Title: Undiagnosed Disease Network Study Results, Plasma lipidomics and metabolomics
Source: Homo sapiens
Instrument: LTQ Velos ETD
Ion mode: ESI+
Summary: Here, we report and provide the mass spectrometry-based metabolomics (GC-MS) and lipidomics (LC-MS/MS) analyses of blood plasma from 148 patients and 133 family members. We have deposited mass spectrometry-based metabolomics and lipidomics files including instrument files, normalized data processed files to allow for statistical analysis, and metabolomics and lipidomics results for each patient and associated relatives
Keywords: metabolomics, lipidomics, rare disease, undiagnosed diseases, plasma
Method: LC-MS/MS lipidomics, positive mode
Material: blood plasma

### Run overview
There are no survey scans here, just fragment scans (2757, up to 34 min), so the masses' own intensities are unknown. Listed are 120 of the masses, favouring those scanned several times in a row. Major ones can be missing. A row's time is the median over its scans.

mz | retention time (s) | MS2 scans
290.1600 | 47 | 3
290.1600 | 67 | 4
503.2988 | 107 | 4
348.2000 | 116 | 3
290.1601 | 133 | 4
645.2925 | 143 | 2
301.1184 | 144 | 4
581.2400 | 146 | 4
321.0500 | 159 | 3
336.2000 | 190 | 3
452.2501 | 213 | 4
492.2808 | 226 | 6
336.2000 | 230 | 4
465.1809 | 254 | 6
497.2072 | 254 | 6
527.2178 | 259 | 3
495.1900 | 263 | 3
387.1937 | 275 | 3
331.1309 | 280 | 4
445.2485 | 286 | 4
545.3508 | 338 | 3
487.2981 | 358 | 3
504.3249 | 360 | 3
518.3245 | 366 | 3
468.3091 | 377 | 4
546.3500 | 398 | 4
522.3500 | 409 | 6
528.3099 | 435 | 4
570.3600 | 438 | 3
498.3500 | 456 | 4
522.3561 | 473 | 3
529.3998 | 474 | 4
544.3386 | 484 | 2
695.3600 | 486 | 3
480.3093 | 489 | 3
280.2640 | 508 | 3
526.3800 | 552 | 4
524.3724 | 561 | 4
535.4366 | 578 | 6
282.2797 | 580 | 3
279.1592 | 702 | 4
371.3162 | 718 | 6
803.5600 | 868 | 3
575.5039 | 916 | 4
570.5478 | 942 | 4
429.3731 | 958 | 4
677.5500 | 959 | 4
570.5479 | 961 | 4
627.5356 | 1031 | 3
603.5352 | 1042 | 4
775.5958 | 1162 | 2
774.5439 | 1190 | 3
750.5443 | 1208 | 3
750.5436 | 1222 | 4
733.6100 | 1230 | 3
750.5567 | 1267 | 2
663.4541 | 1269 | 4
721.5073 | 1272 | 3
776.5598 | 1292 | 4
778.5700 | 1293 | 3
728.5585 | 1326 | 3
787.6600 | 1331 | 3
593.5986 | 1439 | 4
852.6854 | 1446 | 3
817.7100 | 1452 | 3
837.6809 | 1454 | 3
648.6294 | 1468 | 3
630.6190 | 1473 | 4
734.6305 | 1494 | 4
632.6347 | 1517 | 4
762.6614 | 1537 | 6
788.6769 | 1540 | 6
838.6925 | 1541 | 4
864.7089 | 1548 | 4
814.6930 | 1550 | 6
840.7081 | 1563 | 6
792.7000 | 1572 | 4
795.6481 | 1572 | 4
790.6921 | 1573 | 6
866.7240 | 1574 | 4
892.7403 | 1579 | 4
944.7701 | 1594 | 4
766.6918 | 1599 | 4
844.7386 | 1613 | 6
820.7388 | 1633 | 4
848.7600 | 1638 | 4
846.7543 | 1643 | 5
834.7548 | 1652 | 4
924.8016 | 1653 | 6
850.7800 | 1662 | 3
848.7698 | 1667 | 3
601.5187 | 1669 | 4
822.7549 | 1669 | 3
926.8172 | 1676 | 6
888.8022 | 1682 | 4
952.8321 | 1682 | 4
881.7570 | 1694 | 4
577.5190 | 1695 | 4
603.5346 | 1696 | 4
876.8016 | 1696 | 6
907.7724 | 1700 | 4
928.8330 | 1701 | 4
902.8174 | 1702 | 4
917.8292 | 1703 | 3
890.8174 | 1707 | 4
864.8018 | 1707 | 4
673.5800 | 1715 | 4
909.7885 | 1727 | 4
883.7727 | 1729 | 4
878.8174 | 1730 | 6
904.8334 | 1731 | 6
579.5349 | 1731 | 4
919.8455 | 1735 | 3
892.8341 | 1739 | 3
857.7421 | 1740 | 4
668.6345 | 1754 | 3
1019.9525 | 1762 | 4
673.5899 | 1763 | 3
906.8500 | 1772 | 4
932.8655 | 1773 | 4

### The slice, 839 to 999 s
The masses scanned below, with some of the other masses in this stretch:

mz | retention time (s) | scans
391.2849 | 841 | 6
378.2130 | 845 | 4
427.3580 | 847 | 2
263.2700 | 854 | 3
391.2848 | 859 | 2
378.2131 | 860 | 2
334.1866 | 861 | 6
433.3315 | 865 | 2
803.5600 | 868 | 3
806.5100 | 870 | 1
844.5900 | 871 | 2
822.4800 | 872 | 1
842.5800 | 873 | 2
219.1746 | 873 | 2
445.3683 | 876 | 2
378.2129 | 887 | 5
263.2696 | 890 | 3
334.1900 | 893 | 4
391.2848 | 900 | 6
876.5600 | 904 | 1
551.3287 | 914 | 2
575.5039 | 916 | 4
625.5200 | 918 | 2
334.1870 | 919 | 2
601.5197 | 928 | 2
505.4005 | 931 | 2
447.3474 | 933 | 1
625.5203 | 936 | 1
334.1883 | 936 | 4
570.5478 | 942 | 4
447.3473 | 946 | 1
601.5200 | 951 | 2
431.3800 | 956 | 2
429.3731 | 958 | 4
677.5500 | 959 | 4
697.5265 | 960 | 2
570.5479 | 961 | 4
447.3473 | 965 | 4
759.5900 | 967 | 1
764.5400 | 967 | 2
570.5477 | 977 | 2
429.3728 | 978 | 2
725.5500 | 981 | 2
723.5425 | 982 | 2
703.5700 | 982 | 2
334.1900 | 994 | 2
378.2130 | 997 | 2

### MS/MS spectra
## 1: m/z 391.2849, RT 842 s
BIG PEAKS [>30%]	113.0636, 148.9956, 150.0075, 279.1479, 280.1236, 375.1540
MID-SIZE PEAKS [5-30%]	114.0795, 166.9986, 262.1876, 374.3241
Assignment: Best ion formula, uncertain: C24H39O4+. Much of the strong signal is not assigned to this ion.

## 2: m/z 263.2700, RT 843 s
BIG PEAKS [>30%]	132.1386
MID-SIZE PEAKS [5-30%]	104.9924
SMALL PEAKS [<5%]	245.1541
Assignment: Best ion formula, uncertain: C14H35N2O2+. Confidence 0.74.
Peaks:
  132.1386 C7H18NO+

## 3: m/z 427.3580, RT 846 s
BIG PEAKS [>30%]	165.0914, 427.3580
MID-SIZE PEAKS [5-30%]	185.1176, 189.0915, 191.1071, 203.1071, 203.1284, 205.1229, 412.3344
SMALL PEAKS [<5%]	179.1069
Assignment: Best ion formula, uncertain: C29H47O2+. This scan alone may not settle the call. Confidence 0.75.
Peaks:
  165.0914 C10H13O2+
  179.1069 C11H15O2+
  189.0915 C12H13O2+
  191.1071 C12H15O2+
  203.1071 C13H15O2+
  205.1229 C13H17O2+
  412.3344 C28H44O2+•
  427.3580 C29H47O2+ (precursor)
Chance of each structure for C29H46O2 [M+H]+:
  0.30 CC(C)=CCCC(C)=CCCC(C)CCCC1(C)CCc2c(C)c(O)c(C)c(C)c2O1
  0.70 not listed

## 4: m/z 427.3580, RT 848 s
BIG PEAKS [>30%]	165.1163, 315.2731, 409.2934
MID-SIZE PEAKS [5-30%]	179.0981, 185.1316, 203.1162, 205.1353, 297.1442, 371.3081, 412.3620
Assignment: Best ion formula, uncertain: C29H47O2+. This scan alone may not settle the call. Much of the strong signal is not assigned to this ion.

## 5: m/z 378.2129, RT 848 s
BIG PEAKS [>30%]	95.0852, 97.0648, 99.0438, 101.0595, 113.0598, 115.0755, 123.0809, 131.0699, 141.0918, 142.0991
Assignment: Best ion formula, uncertain: C17H32NO8+. The call may need more than this one scan. Confidence 0.53.
Peaks:
  95.0852 C7H11+
  97.0648 C6H9O+
  99.0438 C5H7O2+
  101.0595 C5H9O2+
  113.0598 C6H9O2+
  115.0755 C6H11O2+
  123.0809 C8H11O+
  131.0699 C6H11O3+
  141.0918 C8H13O2+

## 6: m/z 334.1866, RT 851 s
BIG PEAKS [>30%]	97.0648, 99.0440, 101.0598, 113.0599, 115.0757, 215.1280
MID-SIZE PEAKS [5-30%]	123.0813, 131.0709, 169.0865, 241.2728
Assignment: Best ion formula, uncertain: C15H28NO7+. The call may need more than this one scan. Confidence 0.81.
Peaks:
  97.0648 C6H9O+
  99.0440 C5H7O2+
  101.0598 C5H9O2+
  113.0599 C6H9O2+
  115.0757 C6H11O2+
  123.0813 C8H11O+
  131.0709 C6H11O3+
  169.0865 C9H13O3+
  215.1280 C11H19O4+

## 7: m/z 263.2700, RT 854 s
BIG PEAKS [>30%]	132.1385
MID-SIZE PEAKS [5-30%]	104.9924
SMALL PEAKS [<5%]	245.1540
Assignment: Best ion formula, uncertain: C14H35N2O2+. Confidence 0.74.
Peaks:
  132.1385 C7H18NO+

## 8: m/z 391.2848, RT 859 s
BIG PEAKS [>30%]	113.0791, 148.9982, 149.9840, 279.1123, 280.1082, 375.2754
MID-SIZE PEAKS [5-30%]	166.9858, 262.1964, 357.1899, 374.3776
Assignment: Composition C24H39O4+; not identified further. This scan alone may not settle the call. Much of the strong signal is not assigned to this ion.

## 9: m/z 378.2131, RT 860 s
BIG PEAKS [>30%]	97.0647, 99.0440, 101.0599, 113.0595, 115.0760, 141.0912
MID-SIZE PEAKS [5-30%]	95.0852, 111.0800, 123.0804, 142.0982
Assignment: Best ion formula, uncertain: C17H32NO8+. The call may need more than this one scan. Confidence 0.53.
Peaks:
  95.0852 C7H11+
  97.0647 C6H9O+
  99.0440 C5H7O2+
  101.0599 C5H9O2+
  111.0800 C7H11O+
  113.0595 C6H9O2+
  115.0760 C6H11O2+
  123.0804 C8H11O+
  141.0912 C8H13O2+

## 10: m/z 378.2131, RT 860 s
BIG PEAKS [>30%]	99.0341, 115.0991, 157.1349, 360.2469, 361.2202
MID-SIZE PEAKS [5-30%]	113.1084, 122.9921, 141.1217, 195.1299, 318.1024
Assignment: No confident formula. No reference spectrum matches.

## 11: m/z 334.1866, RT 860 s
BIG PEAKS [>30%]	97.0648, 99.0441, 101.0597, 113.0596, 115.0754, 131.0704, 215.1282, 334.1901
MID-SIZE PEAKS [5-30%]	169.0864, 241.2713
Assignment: Best ion formula, uncertain: C15H28NO7+. The call may need more than this one scan. Confidence 0.81.
Peaks:
  97.0648 C6H9O+
  99.0441 C5H7O2+
  101.0597 C5H9O2+
  113.0596 C6H9O2+
  115.0754 C6H11O2+
  131.0704 C6H11O3+
  169.0864 C9H13O3+
  215.1282 C11H19O4+
  334.1901 C15H28NO7+ (precursor)

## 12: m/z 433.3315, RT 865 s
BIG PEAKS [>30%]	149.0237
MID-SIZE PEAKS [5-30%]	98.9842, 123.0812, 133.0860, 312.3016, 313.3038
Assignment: Best ion formula, uncertain: C27H45O4+. Confidence 0.87.
Peaks:
  123.0812 C8H11O+
  149.0237 C8H5O3+

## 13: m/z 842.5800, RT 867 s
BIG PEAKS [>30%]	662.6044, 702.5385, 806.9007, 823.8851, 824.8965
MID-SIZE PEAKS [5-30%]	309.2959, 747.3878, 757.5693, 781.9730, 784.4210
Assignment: Best ion formula, uncertain: C50H76N5O6+. This ion alone may not settle the call.

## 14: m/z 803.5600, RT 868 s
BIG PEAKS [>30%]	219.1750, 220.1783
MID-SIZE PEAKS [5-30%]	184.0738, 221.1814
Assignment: Tentatively Irganox 3114, CC(C)(C)c1cc(Cn2c(=O)n(Cc3cc(C(C)(C)C)c(O)c(C(C)(C)C)c3)c(=O)n(Cc3cc(C(C)(C)C)c(O)c(C(C)(C)C)c3)c2=O)cc(C(C)(C)C)c1O or a related isomer (C48H69N3O6, [M+NH4]+). The selected precursor is its M+2 isotope peak. Confidence 0.61.

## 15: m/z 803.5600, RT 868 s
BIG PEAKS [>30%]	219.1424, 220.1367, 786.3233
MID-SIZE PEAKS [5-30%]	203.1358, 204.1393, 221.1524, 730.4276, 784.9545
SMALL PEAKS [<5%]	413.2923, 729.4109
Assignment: Best ion formula, uncertain: C48H73N4O6+. The selected precursor is its M+2 isotope peak.

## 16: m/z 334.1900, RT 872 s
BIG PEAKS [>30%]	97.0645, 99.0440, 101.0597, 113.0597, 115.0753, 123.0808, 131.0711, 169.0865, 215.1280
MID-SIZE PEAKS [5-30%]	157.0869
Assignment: Small ions: 169.0865 C9H13O3+, 157.0869 C8H13O3+, 131.0711 C6H11O3+, 123.0808 C8H11O+, 115.0753 C6H11O2+, 101.0597 C5H9O2+. No confident formula. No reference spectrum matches.

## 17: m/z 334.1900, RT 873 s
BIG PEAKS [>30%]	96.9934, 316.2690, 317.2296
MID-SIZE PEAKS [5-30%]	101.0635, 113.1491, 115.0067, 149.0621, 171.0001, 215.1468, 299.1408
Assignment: No confident formula. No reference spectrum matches.

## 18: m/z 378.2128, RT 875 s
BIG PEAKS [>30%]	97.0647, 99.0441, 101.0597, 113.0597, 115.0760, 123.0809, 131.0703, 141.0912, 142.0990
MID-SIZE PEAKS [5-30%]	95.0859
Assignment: Best ion formula, uncertain: C17H32NO8+. The call may need more than this one scan. Confidence 0.55.
Peaks:
  95.0859 C7H11+
  97.0647 C6H9O+
  99.0441 C5H7O2+
  101.0597 C5H9O2+
  113.0597 C6H9O2+
  115.0760 C6H11O2+
  123.0809 C8H11O+
  131.0703 C6H11O3+
  141.0912 C8H13O2+

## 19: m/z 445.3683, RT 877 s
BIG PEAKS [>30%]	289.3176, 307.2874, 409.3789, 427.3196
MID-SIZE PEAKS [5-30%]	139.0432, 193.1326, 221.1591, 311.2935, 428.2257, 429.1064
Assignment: Best ion formula, uncertain: C29H49O3+. This scan alone may not settle the call. Much of the strong signal is not assigned to this ion.

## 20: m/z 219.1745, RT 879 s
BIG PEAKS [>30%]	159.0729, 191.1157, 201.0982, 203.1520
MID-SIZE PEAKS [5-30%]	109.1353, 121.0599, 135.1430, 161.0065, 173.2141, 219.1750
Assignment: Best ion formula, uncertain: C15H23O+. This scan alone may not settle the call. Much of the strong signal is not assigned to this ion.

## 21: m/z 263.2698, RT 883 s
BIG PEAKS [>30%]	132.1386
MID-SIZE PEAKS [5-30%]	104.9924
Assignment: Best ion formula, uncertain: C14H35N2O2+. Confidence 0.74.
Peaks:
  132.1386 C7H18NO+

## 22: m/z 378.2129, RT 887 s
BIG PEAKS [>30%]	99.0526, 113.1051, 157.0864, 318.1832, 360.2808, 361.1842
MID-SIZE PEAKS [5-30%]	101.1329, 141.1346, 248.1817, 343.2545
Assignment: Small ions: 157.0864 C8H13O3+, 101.1329 C7H17+. No confident formula. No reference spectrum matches.

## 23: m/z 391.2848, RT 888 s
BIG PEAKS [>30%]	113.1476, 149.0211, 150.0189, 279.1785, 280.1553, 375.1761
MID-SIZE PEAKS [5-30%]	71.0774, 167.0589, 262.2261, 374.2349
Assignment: Best ion formula, uncertain: C24H39O4+. Much of the strong signal is not assigned to this ion.

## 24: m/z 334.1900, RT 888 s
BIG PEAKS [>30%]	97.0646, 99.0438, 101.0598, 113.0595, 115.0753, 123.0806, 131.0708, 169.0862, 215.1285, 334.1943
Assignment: Small ions: 131.0708 C6H11O3+, 123.0806 C8H11O+, 101.0598 C5H9O2+. No confident formula. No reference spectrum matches.

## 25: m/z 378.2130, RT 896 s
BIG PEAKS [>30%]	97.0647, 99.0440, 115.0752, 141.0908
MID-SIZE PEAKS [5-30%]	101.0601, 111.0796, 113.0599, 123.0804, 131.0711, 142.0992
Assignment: Best ion formula, uncertain: C17H32NO8+. The call may need more than this one scan. Confidence 0.58.
Peaks:
  97.0647 C6H9O+
  99.0440 C5H7O2+
  101.0601 C5H9O2+
  113.0599 C6H9O2+
  115.0752 C6H11O2+
  123.0804 C8H11O+
  131.0711 C6H11O3+
  141.0908 C8H13O2+

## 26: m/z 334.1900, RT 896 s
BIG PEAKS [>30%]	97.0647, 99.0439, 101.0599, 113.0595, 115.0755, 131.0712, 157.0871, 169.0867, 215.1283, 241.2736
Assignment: Small ions: 169.0867 C9H13O3+, 131.0712 C6H11O3+, 115.0755 C6H11O2+, 101.0599 C5H9O2+. No confident formula. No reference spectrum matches.

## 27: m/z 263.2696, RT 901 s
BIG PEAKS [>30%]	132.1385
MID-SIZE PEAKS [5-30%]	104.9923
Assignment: Best ion formula, uncertain: C14H35N2O2+. Confidence 0.74.
Peaks:
  132.1385 C7H18NO+

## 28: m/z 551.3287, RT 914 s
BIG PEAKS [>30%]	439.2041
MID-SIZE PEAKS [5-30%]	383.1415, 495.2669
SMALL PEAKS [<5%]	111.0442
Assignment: Tentatively bis(2,4-ditert-butylphenyl) phenyl phosphate, CC(C)(C)c1ccc(OP(=O)(Oc2ccccc2)Oc2ccc(C(C)(C)C)cc2C(C)(C)C)c(C(C)(C)C)c1 (C34H47O4P, [M+H]+). Confidence 0.54. Class: Organic phosphoric acids and derivatives.
Peaks:
  383.1415 C22H24O4P+
  439.2041 C26H32O4P+
  495.2669 C30H40O4P+ (loss of C4H8)
Chance of each structure for C34H47O4P [M+H]+:
  0.54 bis(2,4-ditert-butylphenyl) phenyl phosphate, CC(C)(C)c1ccc(OP(=O)(Oc2ccccc2)Oc2ccc(C(C)(C)C)cc2C(C)(C)C)c(C(C)(C)C)c1
  0.46 not listed

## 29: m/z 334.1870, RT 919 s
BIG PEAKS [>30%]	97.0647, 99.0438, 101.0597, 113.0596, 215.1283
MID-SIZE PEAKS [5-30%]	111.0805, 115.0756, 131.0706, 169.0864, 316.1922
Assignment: Best ion formula, uncertain: C15H28NO7+. This scan alone may not settle the call. Confidence 0.67.
Peaks:
  97.0647 C6H9O+
  99.0438 C5H7O2+
  101.0597 C5H9O2+
  111.0805 C7H11O+
  113.0596 C6H9O2+
  115.0756 C6H11O2+
  131.0706 C6H11O3+
  169.0864 C9H13O3+
  215.1283 C11H19O4+

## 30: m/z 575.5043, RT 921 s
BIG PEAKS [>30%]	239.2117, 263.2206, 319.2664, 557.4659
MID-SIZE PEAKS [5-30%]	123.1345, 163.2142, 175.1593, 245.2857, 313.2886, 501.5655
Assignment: Best ion formula, uncertain: C37H67O4+. This scan alone may not settle the call.

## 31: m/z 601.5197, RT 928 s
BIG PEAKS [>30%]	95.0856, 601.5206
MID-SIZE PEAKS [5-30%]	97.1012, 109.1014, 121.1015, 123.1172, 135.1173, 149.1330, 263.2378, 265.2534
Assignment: C39H69O4+; most likely C39H70O5 as [M+H-H2O]+. No structure assigned. Confidence 0.84.
Peaks:
  95.0856 C7H11+
  97.1012 C7H13+
  109.1014 C8H13+
  121.1015 C9H13+
  123.1172 C9H15+
  135.1173 C10H15+
  149.1330 C11H17+
  263.2378 C18H31O+
  265.2534 C18H33O+
  601.5206 C39H69O4+ (precursor)

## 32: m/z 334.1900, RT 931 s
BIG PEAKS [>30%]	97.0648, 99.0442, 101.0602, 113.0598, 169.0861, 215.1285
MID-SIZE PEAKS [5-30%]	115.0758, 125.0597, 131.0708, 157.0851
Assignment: Small ions: 131.0708 C6H11O3+, 115.0758 C6H11O2+, 113.0598 C6H9O2+, 101.0602 C5H9O2+, 99.0442 C5H7O2+, 97.0648 C6H9O+. No confident formula. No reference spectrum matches.

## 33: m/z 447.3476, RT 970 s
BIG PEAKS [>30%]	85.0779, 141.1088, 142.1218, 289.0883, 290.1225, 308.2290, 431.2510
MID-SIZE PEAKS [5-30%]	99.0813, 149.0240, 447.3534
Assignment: Best ion formula, uncertain: C28H47O4+. Much of the strong signal is not assigned to this ion.

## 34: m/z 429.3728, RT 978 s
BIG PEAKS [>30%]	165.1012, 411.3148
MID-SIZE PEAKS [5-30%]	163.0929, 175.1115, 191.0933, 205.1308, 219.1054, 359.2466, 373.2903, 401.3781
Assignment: Composition C29H49O2+; not identified further. This scan alone may not settle the call. Much of the strong signal is not assigned to this ion.

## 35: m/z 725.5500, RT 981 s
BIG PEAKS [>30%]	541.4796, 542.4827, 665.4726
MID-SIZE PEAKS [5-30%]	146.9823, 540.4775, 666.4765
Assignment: Tentatively the lipid SM 34:2;O2 (C39H77N2O6P, [M+Na]+). The selected precursor is its M+2 isotope peak. Confidence 0.64.

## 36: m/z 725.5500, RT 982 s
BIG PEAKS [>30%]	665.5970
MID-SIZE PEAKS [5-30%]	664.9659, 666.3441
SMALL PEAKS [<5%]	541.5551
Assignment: Best ion formula, uncertain: C39H77N2NaO6P+. The selected precursor is its M+2 isotope peak.

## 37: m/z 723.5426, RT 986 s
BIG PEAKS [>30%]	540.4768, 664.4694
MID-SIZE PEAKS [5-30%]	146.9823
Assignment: Tentatively the lipid SM 34:2;O2 (C39H77N2O6P, [M+Na]+). Confidence 0.55.
Peaks:
  146.9823 C2H5NaO4P+
  664.4694 C36H68NNaO6P+ (loss of C3H9N)

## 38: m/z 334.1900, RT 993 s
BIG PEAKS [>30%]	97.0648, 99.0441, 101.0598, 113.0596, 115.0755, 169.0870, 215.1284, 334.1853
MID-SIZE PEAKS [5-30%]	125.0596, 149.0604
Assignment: Small ions: 115.0755 C6H11O2+, 101.0598 C5H9O2+, 99.0441 C5H7O2+, 97.0648 C6H9O+. No confident formula. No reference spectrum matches.

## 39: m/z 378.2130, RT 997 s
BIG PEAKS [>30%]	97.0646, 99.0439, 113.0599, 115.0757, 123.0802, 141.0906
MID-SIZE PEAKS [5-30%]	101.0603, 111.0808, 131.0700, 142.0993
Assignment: Best ion formula, uncertain: C17H32NO8+. The call may need more than this one scan. Confidence 0.52.
Peaks:
  97.0646 C6H9O+
  99.0439 C5H7O2+
  101.0603 C5H9O2+
  111.0808 C7H11O+
  113.0599 C6H9O2+
  115.0757 C6H11O2+
  123.0802 C8H11O+
  131.0700 C6H11O3+
  141.0906 C8H13O2+

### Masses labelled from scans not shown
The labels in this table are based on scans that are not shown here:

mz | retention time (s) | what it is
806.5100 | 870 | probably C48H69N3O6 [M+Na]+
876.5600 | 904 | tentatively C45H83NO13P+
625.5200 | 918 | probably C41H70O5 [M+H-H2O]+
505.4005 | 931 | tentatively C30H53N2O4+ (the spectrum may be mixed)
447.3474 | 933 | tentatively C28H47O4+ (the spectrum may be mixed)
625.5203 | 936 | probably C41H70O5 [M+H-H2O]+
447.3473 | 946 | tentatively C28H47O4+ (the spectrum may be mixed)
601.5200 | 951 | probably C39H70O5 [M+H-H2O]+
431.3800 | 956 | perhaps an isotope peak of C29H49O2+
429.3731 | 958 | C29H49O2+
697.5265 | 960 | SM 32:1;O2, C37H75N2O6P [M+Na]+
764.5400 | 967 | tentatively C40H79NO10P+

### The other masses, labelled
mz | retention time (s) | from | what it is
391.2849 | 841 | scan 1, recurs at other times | tentatively C24H39O4+ (the spectrum may be mixed) (perhaps background, or a peak's tail)
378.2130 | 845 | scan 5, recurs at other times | tentatively C17H32NO8+ (perhaps background, or a peak's tail)
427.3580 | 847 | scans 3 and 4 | tentatively C29H47O2+
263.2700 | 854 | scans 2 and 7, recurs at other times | tentatively C14H35N2O2+ (perhaps background, or a peak's tail)
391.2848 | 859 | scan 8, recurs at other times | probably C24H39O4+ (the spectrum may be mixed) (perhaps background, or a peak's tail)
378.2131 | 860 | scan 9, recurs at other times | tentatively C17H32NO8+ (perhaps background, or a peak's tail)
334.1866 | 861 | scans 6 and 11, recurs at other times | tentatively C15H28NO7+ (perhaps background, or a peak's tail)
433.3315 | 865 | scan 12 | tentatively C27H45O4+
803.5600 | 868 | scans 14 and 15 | perhaps an isotope peak of C48H73N4O6+
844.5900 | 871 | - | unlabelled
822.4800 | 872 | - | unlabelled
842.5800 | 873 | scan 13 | tentatively C50H76N5O6+
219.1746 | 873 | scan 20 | tentatively C15H23O+ (the spectrum may be mixed)
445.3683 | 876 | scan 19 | tentatively C29H49O3+ (the spectrum may be mixed)
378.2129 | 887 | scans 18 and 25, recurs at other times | tentatively C17H32NO8+ (perhaps background, or a peak's tail)
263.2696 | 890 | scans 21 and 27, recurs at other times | tentatively C14H35N2O2+ (perhaps background, or a peak's tail)
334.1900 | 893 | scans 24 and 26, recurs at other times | unlabelled (perhaps background, or a peak's tail)
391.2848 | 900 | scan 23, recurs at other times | tentatively C24H39O4+ (the spectrum may be mixed) (perhaps background, or a peak's tail)
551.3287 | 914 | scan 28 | tentatively bis(2,4-ditert-butylphenyl) phenyl phosphate, C34H47O4P [M+H]+, usually a lab contaminant
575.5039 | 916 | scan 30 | tentatively C37H67O4+
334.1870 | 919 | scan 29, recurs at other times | tentatively C15H28NO7+ (perhaps background, or a peak's tail)
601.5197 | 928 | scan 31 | probably C39H70O5 [M+H-H2O]+
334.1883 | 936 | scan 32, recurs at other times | unlabelled (perhaps background, or a peak's tail)
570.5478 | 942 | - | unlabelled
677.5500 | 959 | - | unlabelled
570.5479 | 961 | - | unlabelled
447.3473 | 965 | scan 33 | tentatively C28H47O4+ (the spectrum may be mixed)
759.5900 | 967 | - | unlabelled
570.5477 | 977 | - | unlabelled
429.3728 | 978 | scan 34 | probably C29H49O2+ (the spectrum may be mixed)
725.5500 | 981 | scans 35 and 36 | perhaps an isotope peak of C39H77N2NaO6P+
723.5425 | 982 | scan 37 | tentatively SM 34:2;O2, C39H77N2O6P [M+Na]+
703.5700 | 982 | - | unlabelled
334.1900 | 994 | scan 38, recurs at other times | unlabelled (perhaps background, or a peak's tail)
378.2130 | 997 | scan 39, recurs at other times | tentatively C17H32NO8+ (perhaps background, or a peak's tail)